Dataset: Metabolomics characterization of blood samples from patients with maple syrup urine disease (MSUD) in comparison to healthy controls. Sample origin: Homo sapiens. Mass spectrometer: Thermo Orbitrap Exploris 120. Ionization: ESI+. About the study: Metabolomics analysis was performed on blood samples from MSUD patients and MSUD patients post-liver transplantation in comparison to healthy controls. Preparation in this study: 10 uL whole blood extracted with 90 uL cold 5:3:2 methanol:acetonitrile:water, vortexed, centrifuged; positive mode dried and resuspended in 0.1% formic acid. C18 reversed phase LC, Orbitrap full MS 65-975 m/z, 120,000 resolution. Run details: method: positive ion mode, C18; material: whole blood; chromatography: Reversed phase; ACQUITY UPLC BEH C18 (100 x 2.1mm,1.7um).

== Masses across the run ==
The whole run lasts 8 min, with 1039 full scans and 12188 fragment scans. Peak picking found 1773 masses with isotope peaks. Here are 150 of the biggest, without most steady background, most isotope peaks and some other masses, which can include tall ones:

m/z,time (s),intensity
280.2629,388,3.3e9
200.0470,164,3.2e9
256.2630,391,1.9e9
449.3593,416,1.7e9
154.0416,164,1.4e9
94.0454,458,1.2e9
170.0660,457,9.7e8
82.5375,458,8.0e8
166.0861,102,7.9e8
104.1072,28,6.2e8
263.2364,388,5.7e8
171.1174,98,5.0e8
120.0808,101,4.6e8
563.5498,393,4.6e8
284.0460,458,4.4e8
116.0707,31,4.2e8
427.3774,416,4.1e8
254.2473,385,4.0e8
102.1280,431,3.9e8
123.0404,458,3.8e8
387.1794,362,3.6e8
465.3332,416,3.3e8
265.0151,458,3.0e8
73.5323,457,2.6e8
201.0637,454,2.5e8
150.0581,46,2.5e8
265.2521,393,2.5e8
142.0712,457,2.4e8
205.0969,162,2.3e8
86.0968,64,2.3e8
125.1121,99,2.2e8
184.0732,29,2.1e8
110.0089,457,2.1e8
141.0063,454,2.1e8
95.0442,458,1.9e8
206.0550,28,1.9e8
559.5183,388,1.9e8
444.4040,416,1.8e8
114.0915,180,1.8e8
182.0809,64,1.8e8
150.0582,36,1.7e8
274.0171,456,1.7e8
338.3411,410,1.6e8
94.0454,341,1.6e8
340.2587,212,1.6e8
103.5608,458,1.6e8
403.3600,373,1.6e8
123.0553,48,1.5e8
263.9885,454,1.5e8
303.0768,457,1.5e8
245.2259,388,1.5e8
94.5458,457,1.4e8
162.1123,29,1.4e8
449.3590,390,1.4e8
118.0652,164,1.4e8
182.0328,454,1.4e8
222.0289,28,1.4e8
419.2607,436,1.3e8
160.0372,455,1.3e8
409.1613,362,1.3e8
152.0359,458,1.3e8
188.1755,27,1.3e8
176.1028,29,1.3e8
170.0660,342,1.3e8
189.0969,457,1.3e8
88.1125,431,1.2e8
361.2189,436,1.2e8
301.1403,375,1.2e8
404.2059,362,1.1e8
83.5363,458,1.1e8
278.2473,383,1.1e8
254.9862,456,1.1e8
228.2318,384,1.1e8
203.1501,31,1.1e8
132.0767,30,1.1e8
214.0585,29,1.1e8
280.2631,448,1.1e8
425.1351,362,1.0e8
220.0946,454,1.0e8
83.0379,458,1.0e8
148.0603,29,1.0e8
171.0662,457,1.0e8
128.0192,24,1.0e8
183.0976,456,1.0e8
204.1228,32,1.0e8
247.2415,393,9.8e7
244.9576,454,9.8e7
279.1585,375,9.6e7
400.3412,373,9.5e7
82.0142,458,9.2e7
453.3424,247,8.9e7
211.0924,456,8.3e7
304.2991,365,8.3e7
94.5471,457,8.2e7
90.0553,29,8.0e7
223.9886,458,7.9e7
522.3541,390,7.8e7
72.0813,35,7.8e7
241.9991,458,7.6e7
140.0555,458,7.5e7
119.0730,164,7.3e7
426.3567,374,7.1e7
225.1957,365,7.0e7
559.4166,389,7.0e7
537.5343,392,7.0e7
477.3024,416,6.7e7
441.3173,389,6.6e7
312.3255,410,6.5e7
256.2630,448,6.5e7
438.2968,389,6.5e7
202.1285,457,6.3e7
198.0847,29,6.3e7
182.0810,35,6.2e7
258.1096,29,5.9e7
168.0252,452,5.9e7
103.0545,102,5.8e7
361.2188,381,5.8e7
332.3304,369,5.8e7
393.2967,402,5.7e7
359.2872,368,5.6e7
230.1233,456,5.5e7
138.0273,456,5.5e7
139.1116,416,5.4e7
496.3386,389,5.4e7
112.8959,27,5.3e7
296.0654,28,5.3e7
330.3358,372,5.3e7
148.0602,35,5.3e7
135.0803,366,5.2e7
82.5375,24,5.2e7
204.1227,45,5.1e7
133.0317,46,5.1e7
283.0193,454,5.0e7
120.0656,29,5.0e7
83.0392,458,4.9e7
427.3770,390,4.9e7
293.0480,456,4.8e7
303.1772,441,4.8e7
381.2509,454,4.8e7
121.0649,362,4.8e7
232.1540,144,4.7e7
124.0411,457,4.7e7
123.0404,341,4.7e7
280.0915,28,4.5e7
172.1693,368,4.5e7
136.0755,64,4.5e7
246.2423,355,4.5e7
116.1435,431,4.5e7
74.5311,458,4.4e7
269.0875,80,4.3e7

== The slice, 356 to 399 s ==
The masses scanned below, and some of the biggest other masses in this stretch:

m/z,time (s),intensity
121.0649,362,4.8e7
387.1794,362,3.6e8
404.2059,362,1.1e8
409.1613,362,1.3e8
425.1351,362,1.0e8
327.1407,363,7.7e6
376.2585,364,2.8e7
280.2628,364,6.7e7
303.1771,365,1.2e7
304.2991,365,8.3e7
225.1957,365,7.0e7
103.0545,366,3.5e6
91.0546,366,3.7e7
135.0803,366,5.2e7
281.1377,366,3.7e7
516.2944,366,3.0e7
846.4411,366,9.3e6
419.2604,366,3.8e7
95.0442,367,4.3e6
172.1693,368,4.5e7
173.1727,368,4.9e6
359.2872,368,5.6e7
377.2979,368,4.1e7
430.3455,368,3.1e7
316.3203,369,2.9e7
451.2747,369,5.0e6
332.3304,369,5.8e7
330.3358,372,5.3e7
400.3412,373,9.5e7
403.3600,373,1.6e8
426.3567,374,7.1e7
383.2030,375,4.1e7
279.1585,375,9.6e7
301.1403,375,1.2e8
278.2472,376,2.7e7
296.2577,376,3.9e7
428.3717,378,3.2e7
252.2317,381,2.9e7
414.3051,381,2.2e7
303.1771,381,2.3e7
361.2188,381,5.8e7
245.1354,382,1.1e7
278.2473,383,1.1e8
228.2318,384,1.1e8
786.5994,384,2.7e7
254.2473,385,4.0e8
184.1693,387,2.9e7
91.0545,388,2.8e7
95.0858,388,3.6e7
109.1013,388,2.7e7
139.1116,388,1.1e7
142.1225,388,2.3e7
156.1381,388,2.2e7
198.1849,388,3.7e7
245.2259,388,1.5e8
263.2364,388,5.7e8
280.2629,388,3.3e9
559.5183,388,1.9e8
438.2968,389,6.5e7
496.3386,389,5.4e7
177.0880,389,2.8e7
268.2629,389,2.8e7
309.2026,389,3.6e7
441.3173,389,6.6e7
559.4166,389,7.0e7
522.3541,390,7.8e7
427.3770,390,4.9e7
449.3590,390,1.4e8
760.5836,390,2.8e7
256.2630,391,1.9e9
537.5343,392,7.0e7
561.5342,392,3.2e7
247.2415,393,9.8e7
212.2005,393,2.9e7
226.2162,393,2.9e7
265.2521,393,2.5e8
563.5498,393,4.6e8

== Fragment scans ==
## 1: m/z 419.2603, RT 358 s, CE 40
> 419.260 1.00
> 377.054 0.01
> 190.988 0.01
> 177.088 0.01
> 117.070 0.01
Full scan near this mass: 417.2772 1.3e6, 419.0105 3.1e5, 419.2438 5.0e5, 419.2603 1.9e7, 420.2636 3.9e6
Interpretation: Ion formula C19H40NaO8+; adduct and structure open. Another ion of the same compound would help confirm this.

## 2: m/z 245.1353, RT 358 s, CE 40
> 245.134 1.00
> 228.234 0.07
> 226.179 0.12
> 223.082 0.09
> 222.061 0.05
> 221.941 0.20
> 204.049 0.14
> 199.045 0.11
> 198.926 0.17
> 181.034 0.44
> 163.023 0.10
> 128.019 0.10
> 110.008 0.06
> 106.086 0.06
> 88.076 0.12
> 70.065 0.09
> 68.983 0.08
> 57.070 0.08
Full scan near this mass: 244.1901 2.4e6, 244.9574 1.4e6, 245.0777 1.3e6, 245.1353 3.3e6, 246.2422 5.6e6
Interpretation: Fragments with one fitting formula: 106.086 C4H12NO2+, 57.070 C4H9+. The spectrum may be mixed.

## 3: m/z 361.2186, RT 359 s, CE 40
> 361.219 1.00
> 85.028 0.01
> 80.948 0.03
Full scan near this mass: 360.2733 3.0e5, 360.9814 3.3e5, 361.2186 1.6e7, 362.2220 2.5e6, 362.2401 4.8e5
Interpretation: Ion formula C16H34NaO7+; adduct and structure open. Another ion of the same compound would help confirm this.

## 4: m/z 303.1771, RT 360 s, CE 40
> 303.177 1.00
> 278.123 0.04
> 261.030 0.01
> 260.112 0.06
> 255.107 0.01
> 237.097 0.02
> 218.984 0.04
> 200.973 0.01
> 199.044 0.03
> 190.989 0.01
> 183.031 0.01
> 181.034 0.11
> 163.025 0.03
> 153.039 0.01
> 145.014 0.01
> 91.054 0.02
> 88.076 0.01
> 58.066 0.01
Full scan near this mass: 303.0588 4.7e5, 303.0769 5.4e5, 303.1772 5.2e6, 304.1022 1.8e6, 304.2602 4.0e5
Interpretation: Fragments with one fitting formula: 91.054 C7H7+, 88.076 C4H10NO+, 58.066 C3H8N+. Often a marker: 91.054 (benzyl or tropylium); isomers are possible.

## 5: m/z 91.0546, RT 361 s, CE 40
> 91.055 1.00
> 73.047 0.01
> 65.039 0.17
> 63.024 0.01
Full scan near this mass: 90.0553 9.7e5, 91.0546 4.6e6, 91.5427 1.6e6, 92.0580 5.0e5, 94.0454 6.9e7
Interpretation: Ion formula probably C7H7+.
Annotated peaks:
- m/z 65.039 C5H5+ loss of C2H2
- m/z 91.055 C7H7+ (precursor)

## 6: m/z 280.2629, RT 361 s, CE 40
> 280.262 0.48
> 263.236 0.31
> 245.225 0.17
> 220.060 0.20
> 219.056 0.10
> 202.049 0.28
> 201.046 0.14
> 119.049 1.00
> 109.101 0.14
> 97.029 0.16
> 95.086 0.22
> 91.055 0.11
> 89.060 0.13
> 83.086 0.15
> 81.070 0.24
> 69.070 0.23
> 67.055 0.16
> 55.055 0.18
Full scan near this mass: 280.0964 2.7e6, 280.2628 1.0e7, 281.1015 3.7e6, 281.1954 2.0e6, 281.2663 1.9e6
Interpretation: Ion formula C18H34NO+; adduct and structure open.

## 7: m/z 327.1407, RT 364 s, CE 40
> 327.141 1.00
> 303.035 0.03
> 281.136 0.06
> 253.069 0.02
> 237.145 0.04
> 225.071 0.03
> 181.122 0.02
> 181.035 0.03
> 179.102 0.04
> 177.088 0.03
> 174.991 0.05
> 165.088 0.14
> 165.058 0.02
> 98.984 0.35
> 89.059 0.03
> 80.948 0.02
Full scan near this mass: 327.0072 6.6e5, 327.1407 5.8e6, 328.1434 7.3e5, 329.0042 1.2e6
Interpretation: Ion C14H24NaO7+, likely [M+Na]+ of C14H24O7; structure open.
Annotated peaks:
- m/z 89.059 C4H9O2+
- m/z 165.088 C8H14NaO2+ loss of C6H10O5
- m/z 177.088 C9H14NaO2+ loss of C5H10O5
- m/z 181.035 C5H9O7+ loss of C9H15Na
- m/z 181.122 C11H17O2+ loss of C3H7NaO5
- m/z 253.069 C10H14NaO6+ loss of C4H10O
- m/z 281.136 C13H22NaO5+ loss of CH2O2
- m/z 327.141 C14H24NaO7+ (precursor)
Chance of each structure for C14H24O7 [M+Na]+:
- 1,3-Dibutyl citrate, CCCCOC(=O)CC(O)(CC(=O)OCCCC)C(=O)O 0.08
- CC(C)COC(=O)CC(O)(CC(=O)OCC(C)C)C(=O)O 0.04
- not listed 0.88

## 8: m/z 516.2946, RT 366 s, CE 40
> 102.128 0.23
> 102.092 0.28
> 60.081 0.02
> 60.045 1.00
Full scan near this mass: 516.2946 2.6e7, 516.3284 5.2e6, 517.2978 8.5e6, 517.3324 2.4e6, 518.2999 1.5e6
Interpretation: Candidate ion formulas, none certain: C29H42NO7+, score 0.89. Assuming C29H42NO7+: peaks explained: 102.128 C6H16N+, 102.092 C5H12NO+, 60.045 C2H6NO+.

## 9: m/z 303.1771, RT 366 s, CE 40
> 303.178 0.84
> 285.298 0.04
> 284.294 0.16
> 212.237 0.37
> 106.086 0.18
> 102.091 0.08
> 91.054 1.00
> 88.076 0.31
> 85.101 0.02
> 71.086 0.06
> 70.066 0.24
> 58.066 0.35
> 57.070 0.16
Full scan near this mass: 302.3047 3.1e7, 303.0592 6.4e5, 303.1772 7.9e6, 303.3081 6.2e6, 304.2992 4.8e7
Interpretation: Fragments with one fitting formula: 106.086 C4H12NO2+, 102.091 C5H12NO+, 91.054 C7H7+, 88.076 C4H10NO+, 71.086 C5H11+, 70.066 C4H8N+, 58.066 C3H8N+, 57.070 C4H9+. Often a marker: 91.054 (benzyl or tropylium), 70.066 (proline immonium); isomers are possible.

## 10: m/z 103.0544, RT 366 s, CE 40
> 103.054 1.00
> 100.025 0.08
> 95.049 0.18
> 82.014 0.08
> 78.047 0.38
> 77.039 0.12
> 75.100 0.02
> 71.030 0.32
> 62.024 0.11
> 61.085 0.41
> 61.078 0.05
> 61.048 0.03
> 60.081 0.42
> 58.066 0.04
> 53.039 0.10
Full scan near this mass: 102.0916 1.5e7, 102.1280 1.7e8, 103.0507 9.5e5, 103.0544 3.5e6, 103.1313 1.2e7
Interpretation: Ion formula C8H7+; adduct and structure open. Possibly formed in the source. The spectrum may be mixed.

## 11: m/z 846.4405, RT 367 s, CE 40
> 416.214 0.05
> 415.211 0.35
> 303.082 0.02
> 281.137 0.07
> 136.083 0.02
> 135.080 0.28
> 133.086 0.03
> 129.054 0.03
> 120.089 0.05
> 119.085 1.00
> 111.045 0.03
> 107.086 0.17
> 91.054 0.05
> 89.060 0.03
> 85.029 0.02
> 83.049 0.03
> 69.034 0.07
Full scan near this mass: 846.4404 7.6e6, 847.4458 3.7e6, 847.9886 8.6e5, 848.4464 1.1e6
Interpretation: Fragments with one fitting formula: 135.080 C9H11O+, 119.085 C9H11+, 107.086 C8H11+, 91.054 C7H7+, 69.034 C4H5O+.

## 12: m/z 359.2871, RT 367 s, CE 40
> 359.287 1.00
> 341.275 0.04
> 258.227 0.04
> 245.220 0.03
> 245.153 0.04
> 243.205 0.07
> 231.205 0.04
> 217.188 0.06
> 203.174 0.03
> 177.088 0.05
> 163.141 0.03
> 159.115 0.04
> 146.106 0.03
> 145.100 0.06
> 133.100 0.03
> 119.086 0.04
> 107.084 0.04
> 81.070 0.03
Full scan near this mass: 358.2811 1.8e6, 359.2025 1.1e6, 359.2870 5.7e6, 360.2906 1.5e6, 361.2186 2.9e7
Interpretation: Fragments with one fitting formula: 119.086 C9H11+, 81.070 C6H9+.

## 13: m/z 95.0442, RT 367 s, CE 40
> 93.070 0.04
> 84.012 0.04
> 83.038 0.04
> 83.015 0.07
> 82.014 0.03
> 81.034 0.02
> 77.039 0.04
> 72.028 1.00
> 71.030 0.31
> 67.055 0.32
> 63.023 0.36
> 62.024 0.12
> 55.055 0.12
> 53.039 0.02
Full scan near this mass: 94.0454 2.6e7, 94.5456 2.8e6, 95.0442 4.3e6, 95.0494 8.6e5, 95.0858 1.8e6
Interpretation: Unassigned. The spectrum may be mixed.

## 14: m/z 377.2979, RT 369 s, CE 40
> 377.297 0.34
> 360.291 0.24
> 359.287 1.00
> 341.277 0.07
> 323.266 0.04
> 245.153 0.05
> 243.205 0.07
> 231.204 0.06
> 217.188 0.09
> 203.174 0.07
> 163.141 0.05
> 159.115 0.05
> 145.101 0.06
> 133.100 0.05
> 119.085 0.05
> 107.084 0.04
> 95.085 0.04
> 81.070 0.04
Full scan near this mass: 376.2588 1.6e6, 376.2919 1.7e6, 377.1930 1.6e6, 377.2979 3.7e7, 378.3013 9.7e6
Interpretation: Neutral losses: H2O to 359.287. Fragments with one fitting formula: 145.101 C11H13+.

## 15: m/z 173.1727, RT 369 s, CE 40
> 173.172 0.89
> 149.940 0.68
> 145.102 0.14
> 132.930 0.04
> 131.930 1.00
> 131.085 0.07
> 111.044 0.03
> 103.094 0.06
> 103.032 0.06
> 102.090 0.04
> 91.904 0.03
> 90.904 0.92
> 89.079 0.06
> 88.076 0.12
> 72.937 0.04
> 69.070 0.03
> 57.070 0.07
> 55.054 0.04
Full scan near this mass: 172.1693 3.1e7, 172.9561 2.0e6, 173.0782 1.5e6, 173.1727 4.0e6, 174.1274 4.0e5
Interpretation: Ion formula probably C10H22NO+. What was isolated is the M+1 isotope of that ion.

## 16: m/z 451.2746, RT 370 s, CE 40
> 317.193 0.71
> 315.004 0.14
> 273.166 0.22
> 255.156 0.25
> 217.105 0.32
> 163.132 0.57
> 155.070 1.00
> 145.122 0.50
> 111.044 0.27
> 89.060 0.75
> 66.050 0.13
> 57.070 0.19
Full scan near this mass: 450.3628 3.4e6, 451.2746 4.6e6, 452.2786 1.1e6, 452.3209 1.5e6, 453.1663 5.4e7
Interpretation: Fragments with one fitting formula: 145.122 C8H17O2+, 89.060 C4H9O2+, 57.070 C4H9+. Often a marker: 89.060 (polyethylene glycol unit); isomers are possible.

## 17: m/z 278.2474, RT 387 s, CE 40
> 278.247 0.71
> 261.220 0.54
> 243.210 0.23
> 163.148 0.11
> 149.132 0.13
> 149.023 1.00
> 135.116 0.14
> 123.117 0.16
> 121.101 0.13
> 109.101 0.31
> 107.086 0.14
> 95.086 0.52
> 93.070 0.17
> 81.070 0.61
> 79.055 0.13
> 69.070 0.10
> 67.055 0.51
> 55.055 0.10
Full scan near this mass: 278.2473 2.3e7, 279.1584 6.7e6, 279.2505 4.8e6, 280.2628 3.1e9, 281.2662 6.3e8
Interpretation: Ion formula probably C18H32NO+.
Annotated peaks:
- m/z 55.055 C4H7+
- m/z 67.055 C5H7+
- m/z 69.070 C5H9+
- m/z 79.055 C6H7+ loss of C12H25NO
- m/z 81.070 C6H9+ loss of C12H23NO
- m/z 93.070 C7H9+ loss of C11H23NO
- m/z 95.086 C7H11+ loss of C11H21NO
- m/z 107.086 C8H11+ loss of C10H21NO
- m/z 109.101 C8H13+ loss of C10H19NO
- m/z 121.101 C9H13+ loss of C9H19NO
- m/z 123.117 C9H15+ loss of C9H17NO
- m/z 135.116 C10H15+ loss of C8H17NO
- m/z 149.132 C11H17+ loss of C7H15NO
- m/z 163.148 C12H19+ loss of C6H13NO
- m/z 278.247 C18H32NO+ (precursor)

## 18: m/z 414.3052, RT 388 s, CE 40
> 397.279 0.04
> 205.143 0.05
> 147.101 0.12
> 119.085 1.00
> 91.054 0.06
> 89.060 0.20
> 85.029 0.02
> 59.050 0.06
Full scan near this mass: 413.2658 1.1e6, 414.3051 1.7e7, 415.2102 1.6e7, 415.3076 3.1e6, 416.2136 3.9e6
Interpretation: Ion C19H44NO8+, likely [M+NH4]+ of C19H40O8; structure open.
Annotated peaks:
- m/z 59.050 C3H7O+
- m/z 89.060 C4H9O2+
- m/z 91.054 C7H7+
- m/z 119.085 C9H11+
- m/z 147.101 C7H15O3+
- m/z 205.143 C10H21O4+

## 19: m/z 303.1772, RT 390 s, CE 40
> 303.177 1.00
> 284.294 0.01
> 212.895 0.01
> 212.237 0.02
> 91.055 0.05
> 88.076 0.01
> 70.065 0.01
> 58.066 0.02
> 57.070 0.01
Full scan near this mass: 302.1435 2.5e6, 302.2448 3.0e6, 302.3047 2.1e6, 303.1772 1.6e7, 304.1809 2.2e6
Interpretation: Fragments with one fitting formula: 91.055 C7H7+, 88.076 C4H10NO+, 70.065 C4H8N+, 58.066 C3H8N+, 57.070 C4H9+. Often a marker: 91.055 (benzyl or tropylium); isomers are possible.

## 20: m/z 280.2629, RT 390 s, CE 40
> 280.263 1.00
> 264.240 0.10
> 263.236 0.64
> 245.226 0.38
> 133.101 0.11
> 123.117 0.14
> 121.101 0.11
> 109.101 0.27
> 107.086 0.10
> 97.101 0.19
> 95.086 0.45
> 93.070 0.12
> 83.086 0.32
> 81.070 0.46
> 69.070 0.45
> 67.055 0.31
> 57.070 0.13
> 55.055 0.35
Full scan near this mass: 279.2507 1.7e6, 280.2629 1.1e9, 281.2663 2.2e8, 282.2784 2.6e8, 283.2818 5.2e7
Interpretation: Ion formula C18H34NO+; adduct and structure open.
Annotated peaks:
- m/z 55.055 C4H7+
- m/z 57.070 C4H9+
- m/z 67.055 C5H7+
- m/z 69.070 C5H9+
- m/z 81.070 C6H9+ loss of C12H25NO
- m/z 83.086 C6H11+ loss of C12H23NO
- m/z 93.070 C7H9+ loss of C11H25NO
- m/z 95.086 C7H11+ loss of C11H23NO
- m/z 97.101 C7H13+ loss of C11H21NO
- m/z 107.086 C8H11+ loss of C10H23NO
- m/z 109.101 C8H13+ loss of C10H21NO
- m/z 121.101 C9H13+ loss of C9H21NO
- m/z 123.117 C9H15+ loss of C9H19NO
- m/z 133.101 C10H13+
- m/z 245.226 C18H29+ loss of H2O + NH3
- m/z 280.263 C18H34NO+ (precursor)

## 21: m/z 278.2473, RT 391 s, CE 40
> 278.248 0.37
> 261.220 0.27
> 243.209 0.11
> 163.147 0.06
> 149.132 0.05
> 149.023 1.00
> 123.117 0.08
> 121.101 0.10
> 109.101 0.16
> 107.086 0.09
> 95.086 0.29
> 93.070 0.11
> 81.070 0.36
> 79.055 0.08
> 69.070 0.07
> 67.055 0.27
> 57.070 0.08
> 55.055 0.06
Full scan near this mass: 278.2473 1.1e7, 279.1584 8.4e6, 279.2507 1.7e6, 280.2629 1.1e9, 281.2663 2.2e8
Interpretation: Ion formula probably C18H32NO+.

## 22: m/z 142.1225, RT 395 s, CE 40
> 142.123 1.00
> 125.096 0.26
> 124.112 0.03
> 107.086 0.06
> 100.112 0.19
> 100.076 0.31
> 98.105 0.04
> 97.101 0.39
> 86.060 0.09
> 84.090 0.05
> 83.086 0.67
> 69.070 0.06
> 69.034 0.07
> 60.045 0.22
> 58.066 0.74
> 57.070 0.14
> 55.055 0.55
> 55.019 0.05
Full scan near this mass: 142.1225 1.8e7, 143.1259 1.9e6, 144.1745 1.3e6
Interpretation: Ion formula C8H16NO+; adduct and structure open.
Annotated peaks:
- m/z 55.019 C3H3O+ loss of C5H13N
- m/z 55.055 C4H7+ loss of C4H9NO
- m/z 57.070 C4H9+ loss of C4H7NO
- m/z 58.066 C3H8N+ loss of C5H8O
- m/z 60.045 C2H6NO+ loss of C6H10
- m/z 69.034 C4H5O+ loss of C4H11N
- m/z 69.070 C5H9+ loss of C3H7NO
- m/z 83.086 C6H11+ loss of C2H5NO
- m/z 86.060 C4H8NO+ loss of C4H8
- m/z 97.101 C7H13+ loss of CH3NO
- m/z 100.076 C5H10NO+ loss of C3H6
- m/z 100.112 C6H14N+ loss of C2H2O
- m/z 107.086 C8H11+ loss of H2O + NH3
- m/z 124.112 C8H14N+ loss of H2O
- m/z 125.096 C8H13O+ loss of NH3
- m/z 142.123 C8H16NO+ (precursor)

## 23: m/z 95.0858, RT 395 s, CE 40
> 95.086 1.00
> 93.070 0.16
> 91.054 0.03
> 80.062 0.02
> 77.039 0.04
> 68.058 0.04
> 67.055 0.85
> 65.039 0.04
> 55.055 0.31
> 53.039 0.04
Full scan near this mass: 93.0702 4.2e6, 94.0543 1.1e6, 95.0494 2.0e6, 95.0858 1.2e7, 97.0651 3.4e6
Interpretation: Elutes with scan 20, whose fragments include this mass, so it may be a piece formed before the scan. From this scan alone: Ion formula C7H11+; adduct and structure open.
Annotated peaks:
- m/z 53.039 C4H5+ loss of C3H6
- m/z 55.055 C4H7+ loss of C3H4
- m/z 65.039 C5H5+ loss of C2H6
- m/z 67.055 C5H7+ loss of C2H4
- m/z 95.086 C7H11+ (precursor)
Chance of each structure for C7H12O [M+H-H2O]+:
- 2E,4Z-Heptadien-1-ol, CCC=CC=CCO 0.13
- not listed 0.87

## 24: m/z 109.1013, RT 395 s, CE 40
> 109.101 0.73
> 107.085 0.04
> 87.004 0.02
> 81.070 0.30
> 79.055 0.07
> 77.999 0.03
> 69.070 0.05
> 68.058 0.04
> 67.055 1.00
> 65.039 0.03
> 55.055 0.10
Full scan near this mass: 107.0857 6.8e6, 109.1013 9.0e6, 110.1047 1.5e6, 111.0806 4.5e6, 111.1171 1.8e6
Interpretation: Appears at about the same time as scan 20, whose fragments include this mass, so it may be a piece broken off in the ion source. From this scan alone: Ion formula C8H13+; adduct and structure open. Possibly formed in the source.
Annotated peaks:
- m/z 55.055 C4H7+ loss of C4H6
- m/z 67.055 C5H7+ loss of C3H6
- m/z 69.070 C5H9+ loss of C3H4
- m/z 79.055 C6H7+ loss of C2H6
- m/z 81.070 C6H9+ loss of C2H4
- m/z 109.101 C8H13+ (precursor)

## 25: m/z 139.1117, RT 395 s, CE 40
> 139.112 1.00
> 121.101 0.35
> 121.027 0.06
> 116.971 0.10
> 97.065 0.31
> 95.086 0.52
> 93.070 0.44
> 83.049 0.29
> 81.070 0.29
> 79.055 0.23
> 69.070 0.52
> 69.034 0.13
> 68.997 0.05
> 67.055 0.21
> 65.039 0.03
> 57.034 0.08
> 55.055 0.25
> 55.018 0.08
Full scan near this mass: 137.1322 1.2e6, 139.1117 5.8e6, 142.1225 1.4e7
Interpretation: Level 3: related to the [M+H]+ ion of Perillaldehyde, C=C(C)C1CC=C(C=O)CC1, with -C (-12.0000 Da). Formula C9H14O, [M+H]+. Treat the relationship as a lead only.
Annotated peaks:
- m/z 55.018 C3H3O+ loss of C6H12
- m/z 55.055 C4H7+ loss of C5H8O
- m/z 57.034 C3H5O+ loss of C6H10
- m/z 65.039 C5H5+ loss of C4H10O
- m/z 67.055 C5H7+ loss of C4H8O
- m/z 69.034 C4H5O+ loss of C5H10
- m/z 69.070 C5H9+ loss of C4H6O
- m/z 79.055 C6H7+ loss of C3H8O
- m/z 81.070 C6H9+ loss of C3H6O
- m/z 83.049 C5H7O+ loss of C4H8
- m/z 93.070 C7H9+ loss of C2H6O
- m/z 95.086 C7H11+ loss of C2H4O
- m/z 97.065 C6H9O+ loss of C3H6
- m/z 121.101 C9H13+ loss of H2O
- m/z 139.112 C9H15O+ (precursor)

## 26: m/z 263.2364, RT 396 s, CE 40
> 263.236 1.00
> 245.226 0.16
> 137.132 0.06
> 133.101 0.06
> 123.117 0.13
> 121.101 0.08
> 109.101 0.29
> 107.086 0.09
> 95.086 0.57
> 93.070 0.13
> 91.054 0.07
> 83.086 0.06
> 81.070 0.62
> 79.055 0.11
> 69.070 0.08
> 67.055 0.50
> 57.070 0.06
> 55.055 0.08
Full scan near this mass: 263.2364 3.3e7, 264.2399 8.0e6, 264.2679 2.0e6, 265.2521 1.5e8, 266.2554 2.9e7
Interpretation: Ion formula C18H31O+; adduct and structure open. Class: Fatty Acyls.
Annotated peaks:
- m/z 55.055 C4H7+
- m/z 57.070 C4H9+
- m/z 67.055 C5H7+ loss of C13H24O
- m/z 69.070 C5H9+ loss of C13H22O
- m/z 79.055 C6H7+ loss of C12H24O
- m/z 81.070 C6H9+ loss of C12H22O
- m/z 83.086 C6H11+ loss of C12H20O
- m/z 91.054 C7H7+ loss of C11H24O
- m/z 93.070 C7H9+ loss of C11H22O
- m/z 95.086 C7H11+ loss of C11H20O
- m/z 107.086 C8H11+ loss of C10H20O
- m/z 109.101 C8H13+ loss of C10H18O
- m/z 121.101 C9H13+ loss of C9H18O
- m/z 123.117 C9H15+ loss of C9H16O
- m/z 133.101 C10H13+ loss of C8H18O
- m/z 137.132 C10H17+ loss of C8H14O
- m/z 245.226 C18H29+ loss of H2O
- m/z 263.236 C18H31O+ (precursor)

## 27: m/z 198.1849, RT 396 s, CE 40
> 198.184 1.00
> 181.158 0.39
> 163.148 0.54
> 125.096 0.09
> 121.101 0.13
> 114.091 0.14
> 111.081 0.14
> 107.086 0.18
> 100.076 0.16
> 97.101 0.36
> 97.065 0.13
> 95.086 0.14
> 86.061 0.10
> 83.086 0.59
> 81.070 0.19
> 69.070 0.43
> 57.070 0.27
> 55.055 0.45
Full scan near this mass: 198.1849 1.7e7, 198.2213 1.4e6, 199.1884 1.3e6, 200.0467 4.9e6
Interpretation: Ion formula C12H24NO+; adduct and structure open. Class: Fatty Acyls.
Annotated peaks:
- m/z 55.055 C4H7+ loss of C8H17NO
- m/z 57.070 C4H9+ loss of C8H15NO
- m/z 69.070 C5H9+ loss of C7H15NO
- m/z 81.070 C6H9+ loss of C6H15NO
- m/z 83.086 C6H11+ loss of C6H13NO
- m/z 86.061 C4H8NO+ loss of C8H16
- m/z 95.086 C7H11+ loss of C5H13NO
- m/z 97.065 C6H9O+ loss of C6H15N
- m/z 97.101 C7H13+ loss of C5H11NO
- m/z 100.076 C5H10NO+ loss of C7H14
- m/z 107.086 C8H11+
- m/z 111.081 C7H11O+ loss of C5H13N
- m/z 114.091 C6H12NO+ loss of C6H12
- m/z 121.101 C9H13+
- m/z 125.096 C8H13O+ loss of C4H11N
- m/z 163.148 C12H19+ loss of H2O + NH3
- m/z 181.158 C12H21O+ loss of NH3
- m/z 198.184 C12H24NO+ (precursor)
Chance of each structure for C12H25NO2 [M+H-H2O]+:
- 3-hydroxydodecanamide, CCCCCCCCCC(O)CC(N)=O 0.07
- CCCCCCC(O)CCCCC(N)=O (in silico) 0.03
- not listed 0.90

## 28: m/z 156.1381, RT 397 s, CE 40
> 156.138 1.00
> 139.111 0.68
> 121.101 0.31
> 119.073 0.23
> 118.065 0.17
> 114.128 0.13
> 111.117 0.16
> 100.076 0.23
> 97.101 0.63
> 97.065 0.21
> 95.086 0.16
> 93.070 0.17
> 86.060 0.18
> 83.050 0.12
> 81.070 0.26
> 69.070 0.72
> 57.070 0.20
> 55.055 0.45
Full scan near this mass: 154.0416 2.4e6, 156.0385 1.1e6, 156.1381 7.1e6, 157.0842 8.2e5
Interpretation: Appears at about the same time as scan 25, and together they fit one molecule, C9H14O, as [M+H]+ there and [M+NH4]+ here. So this ion is probably C9H18NO+.
Annotated peaks:
- m/z 55.055 C4H7+ loss of C5H11NO
- m/z 57.070 C4H9+ loss of C5H9NO
- m/z 69.070 C5H9+ loss of C4H9NO
- m/z 81.070 C6H9+ loss of C3H9NO
- m/z 83.050 C5H7O+ loss of C4H11N
- m/z 86.060 C4H8NO+ loss of C5H10
- m/z 93.070 C7H9+
- m/z 95.086 C7H11+ loss of C2H7NO
- m/z 97.065 C6H9O+ loss of C3H9N
- m/z 97.101 C7H13+ loss of C2H5NO
- m/z 100.076 C5H10NO+ loss of C4H8
- m/z 111.117 C8H15+ loss of CH3NO
- m/z 114.128 C7H16N+ loss of C2H2O
- m/z 121.101 C9H13+ loss of H2O + NH3
- m/z 139.111 C9H15O+ loss of NH3
- m/z 156.138 C9H18NO+ (precursor)

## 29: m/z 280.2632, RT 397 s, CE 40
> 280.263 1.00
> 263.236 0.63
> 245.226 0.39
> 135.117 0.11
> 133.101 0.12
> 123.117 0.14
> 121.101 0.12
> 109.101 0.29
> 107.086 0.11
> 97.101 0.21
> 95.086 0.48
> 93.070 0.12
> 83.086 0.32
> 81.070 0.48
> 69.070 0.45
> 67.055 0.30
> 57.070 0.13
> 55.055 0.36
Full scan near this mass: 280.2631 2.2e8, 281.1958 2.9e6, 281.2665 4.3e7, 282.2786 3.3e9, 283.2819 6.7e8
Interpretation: Elutes with scan 26, and the two masses fit one molecule, C18H30O, as [M+H]+ there and [M+NH4]+ here. That would make the ion C18H34NO+.
Annotated peaks:
- m/z 55.055 C4H7+
- m/z 57.070 C4H9+
- m/z 67.055 C5H7+
- m/z 69.070 C5H9+
- m/z 81.070 C6H9+ loss of C12H25NO
- m/z 83.086 C6H11+ loss of C12H23NO
- m/z 93.070 C7H9+ loss of C11H25NO
- m/z 95.086 C7H11+ loss of C11H23NO
- m/z 97.101 C7H13+ loss of C11H21NO
- m/z 107.086 C8H11+ loss of C10H23NO
- m/z 109.101 C8H13+ loss of C10H21NO
- m/z 121.101 C9H13+ loss of C9H21NO
- m/z 123.117 C9H15+ loss of C9H19NO
- m/z 133.101 C10H13+
- m/z 135.117 C10H15+ loss of C8H19NO
- m/z 245.226 C18H29+ loss of H2O + NH3
- m/z 263.236 C18H31O+ loss of NH3
- m/z 280.263 C18H34NO+ (precursor)

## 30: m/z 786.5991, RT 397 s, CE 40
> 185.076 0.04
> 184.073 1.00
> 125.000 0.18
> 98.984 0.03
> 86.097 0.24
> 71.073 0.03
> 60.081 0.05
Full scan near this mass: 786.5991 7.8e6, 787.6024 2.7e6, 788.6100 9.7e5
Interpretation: Level 3: PC 36:2 | C44H84NO8P | [M+H]+.
Annotated peaks:
- m/z 60.081 C3H10N+
- m/z 86.097 C5H12N+
- m/z 125.000 C2H6O4P+
- m/z 184.073 C5H15NO4P+

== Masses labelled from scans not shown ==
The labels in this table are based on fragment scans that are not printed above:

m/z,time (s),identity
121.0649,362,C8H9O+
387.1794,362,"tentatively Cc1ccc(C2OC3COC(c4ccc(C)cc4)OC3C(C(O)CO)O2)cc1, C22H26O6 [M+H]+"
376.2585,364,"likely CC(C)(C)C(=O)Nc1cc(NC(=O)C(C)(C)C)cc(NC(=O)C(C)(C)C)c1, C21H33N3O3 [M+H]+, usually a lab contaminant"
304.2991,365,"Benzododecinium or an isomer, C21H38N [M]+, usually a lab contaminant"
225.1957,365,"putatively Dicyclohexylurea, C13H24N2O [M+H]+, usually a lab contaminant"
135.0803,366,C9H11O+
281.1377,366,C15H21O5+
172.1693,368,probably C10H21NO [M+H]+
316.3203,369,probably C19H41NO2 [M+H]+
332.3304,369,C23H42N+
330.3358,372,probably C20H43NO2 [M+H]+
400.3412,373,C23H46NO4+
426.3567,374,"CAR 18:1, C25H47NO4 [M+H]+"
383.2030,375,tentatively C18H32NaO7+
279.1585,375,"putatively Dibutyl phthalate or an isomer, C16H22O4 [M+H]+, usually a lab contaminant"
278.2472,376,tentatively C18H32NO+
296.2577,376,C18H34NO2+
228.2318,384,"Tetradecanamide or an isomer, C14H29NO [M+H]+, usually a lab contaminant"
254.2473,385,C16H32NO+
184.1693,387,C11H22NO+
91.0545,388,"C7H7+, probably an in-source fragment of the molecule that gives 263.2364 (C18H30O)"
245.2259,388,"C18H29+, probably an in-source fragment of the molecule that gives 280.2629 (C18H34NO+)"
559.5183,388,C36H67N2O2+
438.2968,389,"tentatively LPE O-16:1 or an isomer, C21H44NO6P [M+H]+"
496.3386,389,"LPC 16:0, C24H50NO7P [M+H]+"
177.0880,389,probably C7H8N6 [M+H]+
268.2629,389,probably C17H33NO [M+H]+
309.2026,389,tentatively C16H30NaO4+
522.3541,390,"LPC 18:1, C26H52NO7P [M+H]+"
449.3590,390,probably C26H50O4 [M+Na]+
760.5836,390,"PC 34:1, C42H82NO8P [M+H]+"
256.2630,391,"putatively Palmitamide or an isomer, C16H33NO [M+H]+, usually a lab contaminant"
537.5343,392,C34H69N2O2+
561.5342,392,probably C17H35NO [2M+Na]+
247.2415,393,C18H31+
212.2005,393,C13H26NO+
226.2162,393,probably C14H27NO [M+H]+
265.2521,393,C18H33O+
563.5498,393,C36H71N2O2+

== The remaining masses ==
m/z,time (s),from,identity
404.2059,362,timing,probably [M+NH4]+ of the molecule that gives 387.1794 (C22H26O6)
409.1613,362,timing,probably [M+Na]+ of the molecule that gives 387.1794 (C22H26O6)
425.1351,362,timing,probably [M+K]+ of the molecule that gives 387.1794 (C22H26O6)
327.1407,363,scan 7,probably C14H24O7 [M+Na]+
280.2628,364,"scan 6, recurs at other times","probably C18H34NO+ (perhaps background, or a peak's tail)"
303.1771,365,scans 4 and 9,unknown
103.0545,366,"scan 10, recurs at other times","probably C8H7+ (the spectrum may be mixed) (perhaps background, or a peak's tail)"
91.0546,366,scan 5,tentatively C7H7+
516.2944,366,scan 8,unknown
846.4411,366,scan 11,unknown
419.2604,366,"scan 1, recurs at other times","probably C19H40NaO8+ (perhaps background, or a peak's tail)"
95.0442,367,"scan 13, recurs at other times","unknown (perhaps background, or a peak's tail)"
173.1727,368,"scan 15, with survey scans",probably an isotope peak of 172.1693
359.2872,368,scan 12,unknown
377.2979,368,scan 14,unknown
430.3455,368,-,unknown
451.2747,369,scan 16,unknown
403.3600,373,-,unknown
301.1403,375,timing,"probably [M+Na]+ of the molecule that gives 279.1585 (putatively Dibutyl phthalate or an isomer), usually a lab contaminant"
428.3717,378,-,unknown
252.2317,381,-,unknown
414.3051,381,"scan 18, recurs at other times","probably C19H40O8 [M+NH4]+ (perhaps background, or a peak's tail)"
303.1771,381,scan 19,unknown
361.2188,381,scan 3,probably C16H34NaO7+
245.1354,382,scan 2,unknown
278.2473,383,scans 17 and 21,tentatively C18H32NO+
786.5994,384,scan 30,"PC 36:2, C44H84NO8P [M+H]+"
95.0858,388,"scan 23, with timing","C7H11+, probably an in-source fragment of the molecule that gives 156.1381 (C9H17NO)"
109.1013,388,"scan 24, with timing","C8H13+, probably an in-source fragment of the molecule that gives 280.2629 (C18H34NO+)"
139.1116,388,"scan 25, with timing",probably [M+H-NH3]+ of the molecule that gives 156.1381 (C9H17NO)
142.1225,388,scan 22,C8H16NO+
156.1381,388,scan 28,probably C9H17NO [M+H]+
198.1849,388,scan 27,C12H24NO+
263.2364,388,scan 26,"C18H31O+, which with 280.2629 and 91.0545 fits [M+H]+ of C18H30O"
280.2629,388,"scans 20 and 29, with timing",probably [M+NH4]+ of the molecule that gives 263.2364 (C18H30O)
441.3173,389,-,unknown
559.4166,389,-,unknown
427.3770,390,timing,probably [M+H]+ of the molecule that gives 449.3590 (C26H50O4)

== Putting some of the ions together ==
- At 362 s, 4 masses probably come from one molecule, tentatively Cc1ccc(C2OC3COC(c4ccc(C)cc4)OC3C(C(O)CO)O2)cc1 (C22H26O6): 387.1794 [M+H]+, 409.1613 [M+Na]+, 404.2059 [M+NH4]+ and 425.1351 [M+K]+.
- At 375 s, 2 masses probably come from one molecule, putatively Dibutyl phthalate or an isomer (C16H22O4), usually a lab contaminant: 279.1585 [M+H]+ and 301.1403 [M+Na]+.
- At 388 s, 3 masses probably come from one molecule, C9H17NO: 156.1381 [M+H]+, 139.1116 [M+H-NH3]+ and 95.0858 fragment.
- At 388 s, 3 masses probably come from one molecule, C18H30O: 263.2364 [M+H]+, 280.2629 [M+NH4]+ and 91.0545 fragment.
- At 390 s, 2 masses probably come from one molecule, C26H50O4: 449.3590 [M+Na]+ and 427.3770 [M+H]+.